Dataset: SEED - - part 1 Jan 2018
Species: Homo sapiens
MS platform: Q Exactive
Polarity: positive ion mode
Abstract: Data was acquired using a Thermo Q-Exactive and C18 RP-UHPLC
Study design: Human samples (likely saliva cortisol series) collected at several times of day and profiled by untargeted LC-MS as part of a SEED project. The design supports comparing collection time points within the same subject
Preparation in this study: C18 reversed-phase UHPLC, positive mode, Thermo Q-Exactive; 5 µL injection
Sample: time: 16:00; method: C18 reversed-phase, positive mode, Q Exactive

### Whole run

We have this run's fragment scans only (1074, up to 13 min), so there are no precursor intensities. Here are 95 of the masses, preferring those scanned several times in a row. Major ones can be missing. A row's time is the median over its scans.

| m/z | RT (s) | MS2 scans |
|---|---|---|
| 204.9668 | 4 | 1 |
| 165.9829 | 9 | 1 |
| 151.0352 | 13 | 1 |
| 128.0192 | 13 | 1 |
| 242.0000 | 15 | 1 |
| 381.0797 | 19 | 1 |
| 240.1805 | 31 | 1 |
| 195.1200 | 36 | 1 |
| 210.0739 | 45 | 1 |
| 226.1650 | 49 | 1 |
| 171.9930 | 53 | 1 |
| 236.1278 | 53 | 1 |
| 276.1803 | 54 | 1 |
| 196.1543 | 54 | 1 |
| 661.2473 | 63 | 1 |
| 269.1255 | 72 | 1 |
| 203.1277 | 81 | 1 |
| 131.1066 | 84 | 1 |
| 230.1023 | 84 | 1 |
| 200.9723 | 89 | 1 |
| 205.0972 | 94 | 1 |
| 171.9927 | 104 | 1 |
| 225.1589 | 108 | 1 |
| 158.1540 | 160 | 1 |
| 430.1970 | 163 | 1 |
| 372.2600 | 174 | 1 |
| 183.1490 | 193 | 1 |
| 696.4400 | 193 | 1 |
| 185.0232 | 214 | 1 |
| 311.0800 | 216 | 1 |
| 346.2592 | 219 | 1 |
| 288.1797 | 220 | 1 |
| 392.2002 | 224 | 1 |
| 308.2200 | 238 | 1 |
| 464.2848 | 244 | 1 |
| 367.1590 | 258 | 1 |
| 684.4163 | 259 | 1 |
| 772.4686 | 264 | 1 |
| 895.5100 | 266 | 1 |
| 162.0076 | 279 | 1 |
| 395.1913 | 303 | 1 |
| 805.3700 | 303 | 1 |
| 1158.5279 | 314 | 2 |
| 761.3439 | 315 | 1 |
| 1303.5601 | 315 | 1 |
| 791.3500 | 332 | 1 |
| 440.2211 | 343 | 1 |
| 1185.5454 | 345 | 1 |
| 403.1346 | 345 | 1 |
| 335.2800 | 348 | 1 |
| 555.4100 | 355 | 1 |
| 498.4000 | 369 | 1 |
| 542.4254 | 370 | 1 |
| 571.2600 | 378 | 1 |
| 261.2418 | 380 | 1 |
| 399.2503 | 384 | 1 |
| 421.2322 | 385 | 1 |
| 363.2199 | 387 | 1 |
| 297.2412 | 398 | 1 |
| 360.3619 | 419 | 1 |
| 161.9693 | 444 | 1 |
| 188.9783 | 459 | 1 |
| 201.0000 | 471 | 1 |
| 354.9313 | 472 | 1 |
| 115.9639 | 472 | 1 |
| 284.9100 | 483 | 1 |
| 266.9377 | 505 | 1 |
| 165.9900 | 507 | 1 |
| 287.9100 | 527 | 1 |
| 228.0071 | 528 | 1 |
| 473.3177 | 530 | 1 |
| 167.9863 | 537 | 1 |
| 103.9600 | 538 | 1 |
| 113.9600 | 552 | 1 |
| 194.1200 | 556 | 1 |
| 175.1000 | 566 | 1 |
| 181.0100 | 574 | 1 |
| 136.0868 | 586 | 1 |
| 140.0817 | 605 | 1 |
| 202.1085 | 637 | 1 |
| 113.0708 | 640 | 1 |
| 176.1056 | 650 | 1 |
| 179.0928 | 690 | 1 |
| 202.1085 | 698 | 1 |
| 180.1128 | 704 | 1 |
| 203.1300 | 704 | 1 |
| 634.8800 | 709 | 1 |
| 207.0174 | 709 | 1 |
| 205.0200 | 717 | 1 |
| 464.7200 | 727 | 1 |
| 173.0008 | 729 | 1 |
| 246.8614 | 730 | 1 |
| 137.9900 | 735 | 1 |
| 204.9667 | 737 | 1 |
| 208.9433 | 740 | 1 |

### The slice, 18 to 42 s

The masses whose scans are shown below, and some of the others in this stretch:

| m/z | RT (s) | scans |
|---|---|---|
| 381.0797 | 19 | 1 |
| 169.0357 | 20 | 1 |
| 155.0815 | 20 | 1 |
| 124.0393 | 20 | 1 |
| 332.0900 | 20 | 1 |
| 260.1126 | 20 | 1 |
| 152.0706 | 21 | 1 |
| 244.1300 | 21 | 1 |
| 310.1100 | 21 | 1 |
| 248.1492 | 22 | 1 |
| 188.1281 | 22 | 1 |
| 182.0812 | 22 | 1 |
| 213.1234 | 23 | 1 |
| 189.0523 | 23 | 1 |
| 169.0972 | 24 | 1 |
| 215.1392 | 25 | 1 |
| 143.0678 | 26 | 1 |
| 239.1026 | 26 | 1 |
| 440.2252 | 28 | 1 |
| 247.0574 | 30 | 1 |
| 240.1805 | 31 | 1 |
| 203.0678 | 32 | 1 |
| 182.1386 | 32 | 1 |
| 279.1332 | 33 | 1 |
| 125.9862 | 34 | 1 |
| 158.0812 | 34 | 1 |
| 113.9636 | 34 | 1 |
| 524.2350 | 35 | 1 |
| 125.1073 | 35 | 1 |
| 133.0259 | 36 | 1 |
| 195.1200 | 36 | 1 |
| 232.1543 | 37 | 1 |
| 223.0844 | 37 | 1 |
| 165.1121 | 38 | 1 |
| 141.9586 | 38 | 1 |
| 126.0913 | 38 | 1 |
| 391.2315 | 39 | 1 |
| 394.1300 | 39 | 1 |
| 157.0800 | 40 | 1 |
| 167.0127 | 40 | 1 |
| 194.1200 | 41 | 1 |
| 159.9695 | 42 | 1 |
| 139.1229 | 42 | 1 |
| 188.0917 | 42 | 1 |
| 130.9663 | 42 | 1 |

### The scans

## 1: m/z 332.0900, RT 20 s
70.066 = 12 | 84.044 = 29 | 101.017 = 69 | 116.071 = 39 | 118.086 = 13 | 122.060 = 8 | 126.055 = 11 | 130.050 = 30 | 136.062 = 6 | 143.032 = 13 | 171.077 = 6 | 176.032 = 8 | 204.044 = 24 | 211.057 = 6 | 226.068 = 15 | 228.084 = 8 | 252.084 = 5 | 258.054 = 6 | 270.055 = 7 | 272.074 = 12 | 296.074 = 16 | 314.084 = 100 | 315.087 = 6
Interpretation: Low-mass fragments fit 136.062 C5H6N5+, 130.050 C5H8NO3+, 126.055 C6H8NO2+, 122.060 C7H8NO+, 118.086 C5H12NO2+, 116.071 C5H10NO2+, 84.044 C4H6NO+, 70.066 C4H8N+. No formula scored well. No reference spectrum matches.

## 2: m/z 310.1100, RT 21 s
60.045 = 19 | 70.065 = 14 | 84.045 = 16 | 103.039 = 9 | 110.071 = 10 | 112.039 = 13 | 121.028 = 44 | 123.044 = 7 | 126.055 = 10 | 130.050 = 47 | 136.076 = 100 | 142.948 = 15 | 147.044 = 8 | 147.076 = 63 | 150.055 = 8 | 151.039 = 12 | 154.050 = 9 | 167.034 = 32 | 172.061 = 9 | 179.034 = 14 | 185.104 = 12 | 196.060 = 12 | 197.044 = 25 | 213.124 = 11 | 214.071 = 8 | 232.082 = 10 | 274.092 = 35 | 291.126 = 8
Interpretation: Low-mass fragments fit 154.050 C7H8NO3+, 136.076 C8H10NO+, 130.050 C5H8NO3+, 126.055 C6H8NO2+, 123.044 C7H7O2+, 112.039 C5H6NO2+, 110.071 C5H8N3+, 103.039 C4H7O3+, 84.045 C4H6NO+, 70.065 C4H8N+, 60.045 C2H6NO+. No formula scored well. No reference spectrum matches.

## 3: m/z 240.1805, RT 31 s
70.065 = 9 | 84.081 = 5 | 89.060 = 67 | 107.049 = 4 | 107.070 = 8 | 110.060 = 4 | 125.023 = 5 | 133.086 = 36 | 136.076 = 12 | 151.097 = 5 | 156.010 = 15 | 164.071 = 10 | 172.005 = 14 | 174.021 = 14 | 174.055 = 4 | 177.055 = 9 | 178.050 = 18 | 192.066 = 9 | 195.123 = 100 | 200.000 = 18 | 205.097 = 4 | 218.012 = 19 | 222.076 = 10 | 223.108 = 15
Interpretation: Ion formula C10H26NO5+; adduct and structure open. This scan alone may not settle the call.

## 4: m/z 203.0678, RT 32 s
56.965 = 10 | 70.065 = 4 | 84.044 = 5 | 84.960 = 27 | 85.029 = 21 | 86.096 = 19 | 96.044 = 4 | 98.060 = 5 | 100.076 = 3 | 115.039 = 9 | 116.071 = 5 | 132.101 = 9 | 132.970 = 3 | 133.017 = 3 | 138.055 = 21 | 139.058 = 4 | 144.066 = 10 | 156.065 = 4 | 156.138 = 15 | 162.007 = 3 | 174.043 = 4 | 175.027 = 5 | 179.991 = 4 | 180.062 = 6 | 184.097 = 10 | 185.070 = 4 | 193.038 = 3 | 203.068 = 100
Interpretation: Low-mass fragments fit 156.065 C7H10NO3+, 144.066 C6H10NO3+, 138.055 C7H8NO2+, 116.071 C5H10NO2+, 115.039 C5H7O3+, 100.076 C5H10NO+, 98.060 C5H8NO+, 96.044 C5H6NO+, 86.096 C5H12N+, 85.029 C4H5O2+, 84.044 C4H6NO+, 70.065 C4H8N+. No formula scored well. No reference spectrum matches.

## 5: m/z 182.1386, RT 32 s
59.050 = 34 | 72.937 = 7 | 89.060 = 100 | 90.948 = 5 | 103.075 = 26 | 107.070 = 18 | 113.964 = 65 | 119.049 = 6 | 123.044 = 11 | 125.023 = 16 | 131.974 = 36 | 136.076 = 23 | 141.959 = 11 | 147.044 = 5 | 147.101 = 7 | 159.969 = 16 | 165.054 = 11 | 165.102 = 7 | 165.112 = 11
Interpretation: C7H20NO4+; most likely C7H16O4 as [M+NH4]+. No structure assigned. Much of the strong signal is not assigned to this ion.

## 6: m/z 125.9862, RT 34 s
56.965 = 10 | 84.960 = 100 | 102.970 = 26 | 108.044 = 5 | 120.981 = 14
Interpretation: Reads as calcium adduct ion (CaC3H4NO2+).

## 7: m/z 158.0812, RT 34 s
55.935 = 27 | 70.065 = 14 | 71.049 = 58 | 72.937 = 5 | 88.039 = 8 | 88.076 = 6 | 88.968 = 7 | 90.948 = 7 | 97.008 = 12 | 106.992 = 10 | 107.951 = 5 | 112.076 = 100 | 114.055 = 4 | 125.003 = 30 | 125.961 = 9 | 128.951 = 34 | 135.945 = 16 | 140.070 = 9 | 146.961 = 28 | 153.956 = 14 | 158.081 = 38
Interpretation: C7H12NO3+; most likely C7H11NO3 as [M+H]+. No structure assigned.
Assigned peaks:
- 158.081 = C7H12NO3+ precursor
- 140.070 = C7H10NO2+ (loss of H2O)
- 114.055 = C5H8NO2+ (loss of C2H4O)
- 112.076 = C6H10NO+ (loss of CH2O2)
- 88.076 = C4H10NO+ (loss of C3H2O2)
- 88.039 = C3H6NO2+ (loss of C4H6O)
- 71.049 = C4H7O+ (loss of C3H5NO2)
- 70.065 = C4H8N+ (loss of C3H4O3)

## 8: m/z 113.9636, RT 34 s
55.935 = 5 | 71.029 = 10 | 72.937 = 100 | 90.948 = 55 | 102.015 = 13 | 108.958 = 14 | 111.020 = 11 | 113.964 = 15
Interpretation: Reads as iron adduct ion (FeC2H4NO+).

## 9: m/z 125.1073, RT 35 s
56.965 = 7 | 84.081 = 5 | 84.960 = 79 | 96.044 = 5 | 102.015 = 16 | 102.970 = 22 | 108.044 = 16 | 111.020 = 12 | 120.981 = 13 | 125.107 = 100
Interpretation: Ion formula C7H13N2+; adduct and structure open. This scan alone may not settle the call. Much of the strong signal is not assigned to this ion.

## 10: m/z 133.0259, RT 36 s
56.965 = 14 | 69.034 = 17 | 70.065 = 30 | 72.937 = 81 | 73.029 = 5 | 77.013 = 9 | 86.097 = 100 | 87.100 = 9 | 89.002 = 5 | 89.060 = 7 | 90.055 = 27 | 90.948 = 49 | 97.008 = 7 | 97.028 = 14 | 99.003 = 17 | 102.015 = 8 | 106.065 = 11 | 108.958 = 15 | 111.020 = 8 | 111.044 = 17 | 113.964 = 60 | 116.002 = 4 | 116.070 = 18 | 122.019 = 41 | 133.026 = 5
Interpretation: Low-mass fragments fit 97.028 C5H5O2+, 69.034 C4H5O+. No formula scored well. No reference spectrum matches.

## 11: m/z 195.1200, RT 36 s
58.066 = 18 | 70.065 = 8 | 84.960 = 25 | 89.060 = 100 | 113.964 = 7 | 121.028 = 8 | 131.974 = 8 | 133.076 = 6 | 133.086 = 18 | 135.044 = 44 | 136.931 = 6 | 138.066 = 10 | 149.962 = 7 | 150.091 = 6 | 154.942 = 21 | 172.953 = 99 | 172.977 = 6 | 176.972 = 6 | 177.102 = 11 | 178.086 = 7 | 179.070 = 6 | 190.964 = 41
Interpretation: Low-mass fragments fit 70.065 C4H8N+. No formula scored well. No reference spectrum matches.

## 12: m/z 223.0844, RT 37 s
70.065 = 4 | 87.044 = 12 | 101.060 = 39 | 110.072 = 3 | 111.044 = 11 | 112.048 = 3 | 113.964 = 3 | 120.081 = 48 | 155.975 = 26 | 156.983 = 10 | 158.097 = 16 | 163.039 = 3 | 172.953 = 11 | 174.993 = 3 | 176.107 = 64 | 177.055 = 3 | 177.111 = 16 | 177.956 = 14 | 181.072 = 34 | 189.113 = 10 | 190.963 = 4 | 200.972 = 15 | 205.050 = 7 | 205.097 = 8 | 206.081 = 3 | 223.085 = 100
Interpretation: Ion formula C9H16KN2O2+; adduct and structure open. Another ion of the same compound would help confirm this.

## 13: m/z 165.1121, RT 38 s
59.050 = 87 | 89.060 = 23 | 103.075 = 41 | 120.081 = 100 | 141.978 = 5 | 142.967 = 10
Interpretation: Low-mass fragments fit 120.081 C8H10N+, 103.075 C5H11O2+, 89.060 C4H9O2+, 59.050 C3H7O+. No formula scored well. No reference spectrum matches.

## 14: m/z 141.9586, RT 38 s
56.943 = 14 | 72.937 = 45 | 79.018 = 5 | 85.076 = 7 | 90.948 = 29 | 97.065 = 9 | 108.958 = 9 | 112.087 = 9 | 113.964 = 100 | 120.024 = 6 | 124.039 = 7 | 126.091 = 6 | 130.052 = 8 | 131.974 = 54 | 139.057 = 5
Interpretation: Likely inorganic or metal-containing ion.

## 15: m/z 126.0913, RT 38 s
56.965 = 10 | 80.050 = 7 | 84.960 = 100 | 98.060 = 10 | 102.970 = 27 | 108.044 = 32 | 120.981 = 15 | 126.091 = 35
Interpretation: Best ion formula, uncertain: C7H12NO+. May be an in-source fragment. Much of the strong signal is not assigned to this ion.

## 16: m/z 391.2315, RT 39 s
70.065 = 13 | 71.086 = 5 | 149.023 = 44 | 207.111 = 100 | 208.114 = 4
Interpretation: Best ion formula, uncertain: C18H32N4NaO4+.
Assigned peaks:
- 207.111 = C9H16N2NaO2+
- 149.023 = C8H5O3+
- 71.086 = C5H11+
- 70.065 = C4H8N+

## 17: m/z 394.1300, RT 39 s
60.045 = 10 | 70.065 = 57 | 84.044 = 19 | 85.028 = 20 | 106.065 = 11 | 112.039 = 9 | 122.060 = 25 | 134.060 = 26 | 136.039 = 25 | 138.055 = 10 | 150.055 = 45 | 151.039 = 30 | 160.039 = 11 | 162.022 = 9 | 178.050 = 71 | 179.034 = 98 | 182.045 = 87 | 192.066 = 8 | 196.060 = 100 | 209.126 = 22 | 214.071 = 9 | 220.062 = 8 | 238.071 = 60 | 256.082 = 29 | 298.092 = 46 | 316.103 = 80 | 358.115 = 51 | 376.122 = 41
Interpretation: Low-mass fragments fit 138.055 C7H8NO2+, 122.060 C7H8NO+, 112.039 C5H6NO2+, 106.065 C7H8N+, 85.028 C4H5O2+, 84.044 C4H6NO+, 70.065 C4H8N+, 60.045 C2H6NO+. Tentative formulas, best first: C19H24NO6S+, score 0.08. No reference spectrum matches.

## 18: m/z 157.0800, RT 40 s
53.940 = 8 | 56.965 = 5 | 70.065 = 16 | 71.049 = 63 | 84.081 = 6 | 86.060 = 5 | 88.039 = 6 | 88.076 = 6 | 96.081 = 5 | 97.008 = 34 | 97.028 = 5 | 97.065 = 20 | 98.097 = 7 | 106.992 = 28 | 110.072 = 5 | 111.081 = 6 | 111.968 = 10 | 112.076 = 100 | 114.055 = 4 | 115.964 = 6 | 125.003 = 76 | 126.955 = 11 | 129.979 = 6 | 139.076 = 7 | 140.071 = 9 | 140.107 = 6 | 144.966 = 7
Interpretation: Low-mass fragments fit 98.097 C6H12N+, 84.081 C5H10N+, 70.065 C4H8N+. No formula scored well. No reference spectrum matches.

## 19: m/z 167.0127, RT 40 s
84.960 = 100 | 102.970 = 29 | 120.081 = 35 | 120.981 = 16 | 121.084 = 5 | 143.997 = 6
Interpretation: Reads as calcium adduct ion (CaC5H7N2O2+).

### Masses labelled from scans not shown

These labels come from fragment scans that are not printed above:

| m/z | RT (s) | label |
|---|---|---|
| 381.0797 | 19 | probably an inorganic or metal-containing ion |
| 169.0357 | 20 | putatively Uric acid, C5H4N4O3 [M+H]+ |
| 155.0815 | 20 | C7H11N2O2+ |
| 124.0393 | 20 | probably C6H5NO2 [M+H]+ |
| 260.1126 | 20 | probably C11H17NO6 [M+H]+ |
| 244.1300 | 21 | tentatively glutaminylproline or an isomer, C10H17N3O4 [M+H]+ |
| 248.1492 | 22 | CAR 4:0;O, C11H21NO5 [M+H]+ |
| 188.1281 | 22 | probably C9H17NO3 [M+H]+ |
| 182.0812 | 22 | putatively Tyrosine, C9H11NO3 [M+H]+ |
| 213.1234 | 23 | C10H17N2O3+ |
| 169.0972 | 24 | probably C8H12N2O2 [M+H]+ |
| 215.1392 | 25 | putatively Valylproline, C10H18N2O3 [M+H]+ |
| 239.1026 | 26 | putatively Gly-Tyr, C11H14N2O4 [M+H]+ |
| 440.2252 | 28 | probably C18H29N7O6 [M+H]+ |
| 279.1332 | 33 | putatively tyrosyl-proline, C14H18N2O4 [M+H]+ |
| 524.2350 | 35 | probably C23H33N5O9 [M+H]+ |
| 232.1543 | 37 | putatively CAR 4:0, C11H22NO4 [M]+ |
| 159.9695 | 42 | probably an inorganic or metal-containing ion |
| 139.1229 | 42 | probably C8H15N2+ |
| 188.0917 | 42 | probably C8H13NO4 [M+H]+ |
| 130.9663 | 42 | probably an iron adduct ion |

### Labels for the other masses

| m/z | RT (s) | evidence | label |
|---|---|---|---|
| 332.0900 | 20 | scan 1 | unknown |
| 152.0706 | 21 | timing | probably [M+H-NH3]+ of the molecule that gives 169.0972 (C8H12N2O2) |
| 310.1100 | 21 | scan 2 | unknown |
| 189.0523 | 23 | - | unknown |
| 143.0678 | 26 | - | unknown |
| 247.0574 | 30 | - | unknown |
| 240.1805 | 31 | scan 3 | probably C10H26NO5+ |
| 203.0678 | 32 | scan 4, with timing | probably [M+K]+ of the molecule that gives 182.1386 (C7H16O4) |
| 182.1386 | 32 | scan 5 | probably C7H16O4 [M+NH4]+ (the spectrum may be mixed) |
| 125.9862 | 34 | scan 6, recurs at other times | probably a calcium adduct ion (perhaps background, or a peak's tail) |
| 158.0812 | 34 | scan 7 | probably C7H11NO3 [M+H]+ |
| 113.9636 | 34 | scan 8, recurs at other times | probably an iron adduct ion (perhaps background, or a peak's tail) |
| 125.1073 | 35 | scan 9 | probably C7H13N2+ (the spectrum may be mixed) |
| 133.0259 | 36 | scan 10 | unknown |
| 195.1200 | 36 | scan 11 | unknown |
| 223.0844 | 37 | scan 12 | probably C9H16KN2O2+ |
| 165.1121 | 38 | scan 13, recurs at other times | unknown (perhaps background, or a peak's tail) |
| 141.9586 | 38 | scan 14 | probably an inorganic or metal-containing ion |
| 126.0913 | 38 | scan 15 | tentatively C7H12NO+ (the spectrum may be mixed) |
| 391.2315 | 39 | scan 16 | tentatively C18H32N4NaO4+ |
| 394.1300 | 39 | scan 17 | unknown |
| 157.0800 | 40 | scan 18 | unknown |
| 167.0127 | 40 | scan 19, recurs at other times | probably a calcium adduct ion (perhaps background, or a peak's tail) |
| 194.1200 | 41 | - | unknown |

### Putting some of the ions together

- At 24 s, 2 masses probably come from one molecule, C8H12N2O2: 169.0972 [M+H]+ and 152.0706 [M+H-NH3]+.
- At 32 s, 2 masses probably come from one molecule, C7H16O4: 182.1386 [M+NH4]+ and 203.0678 [M+K]+.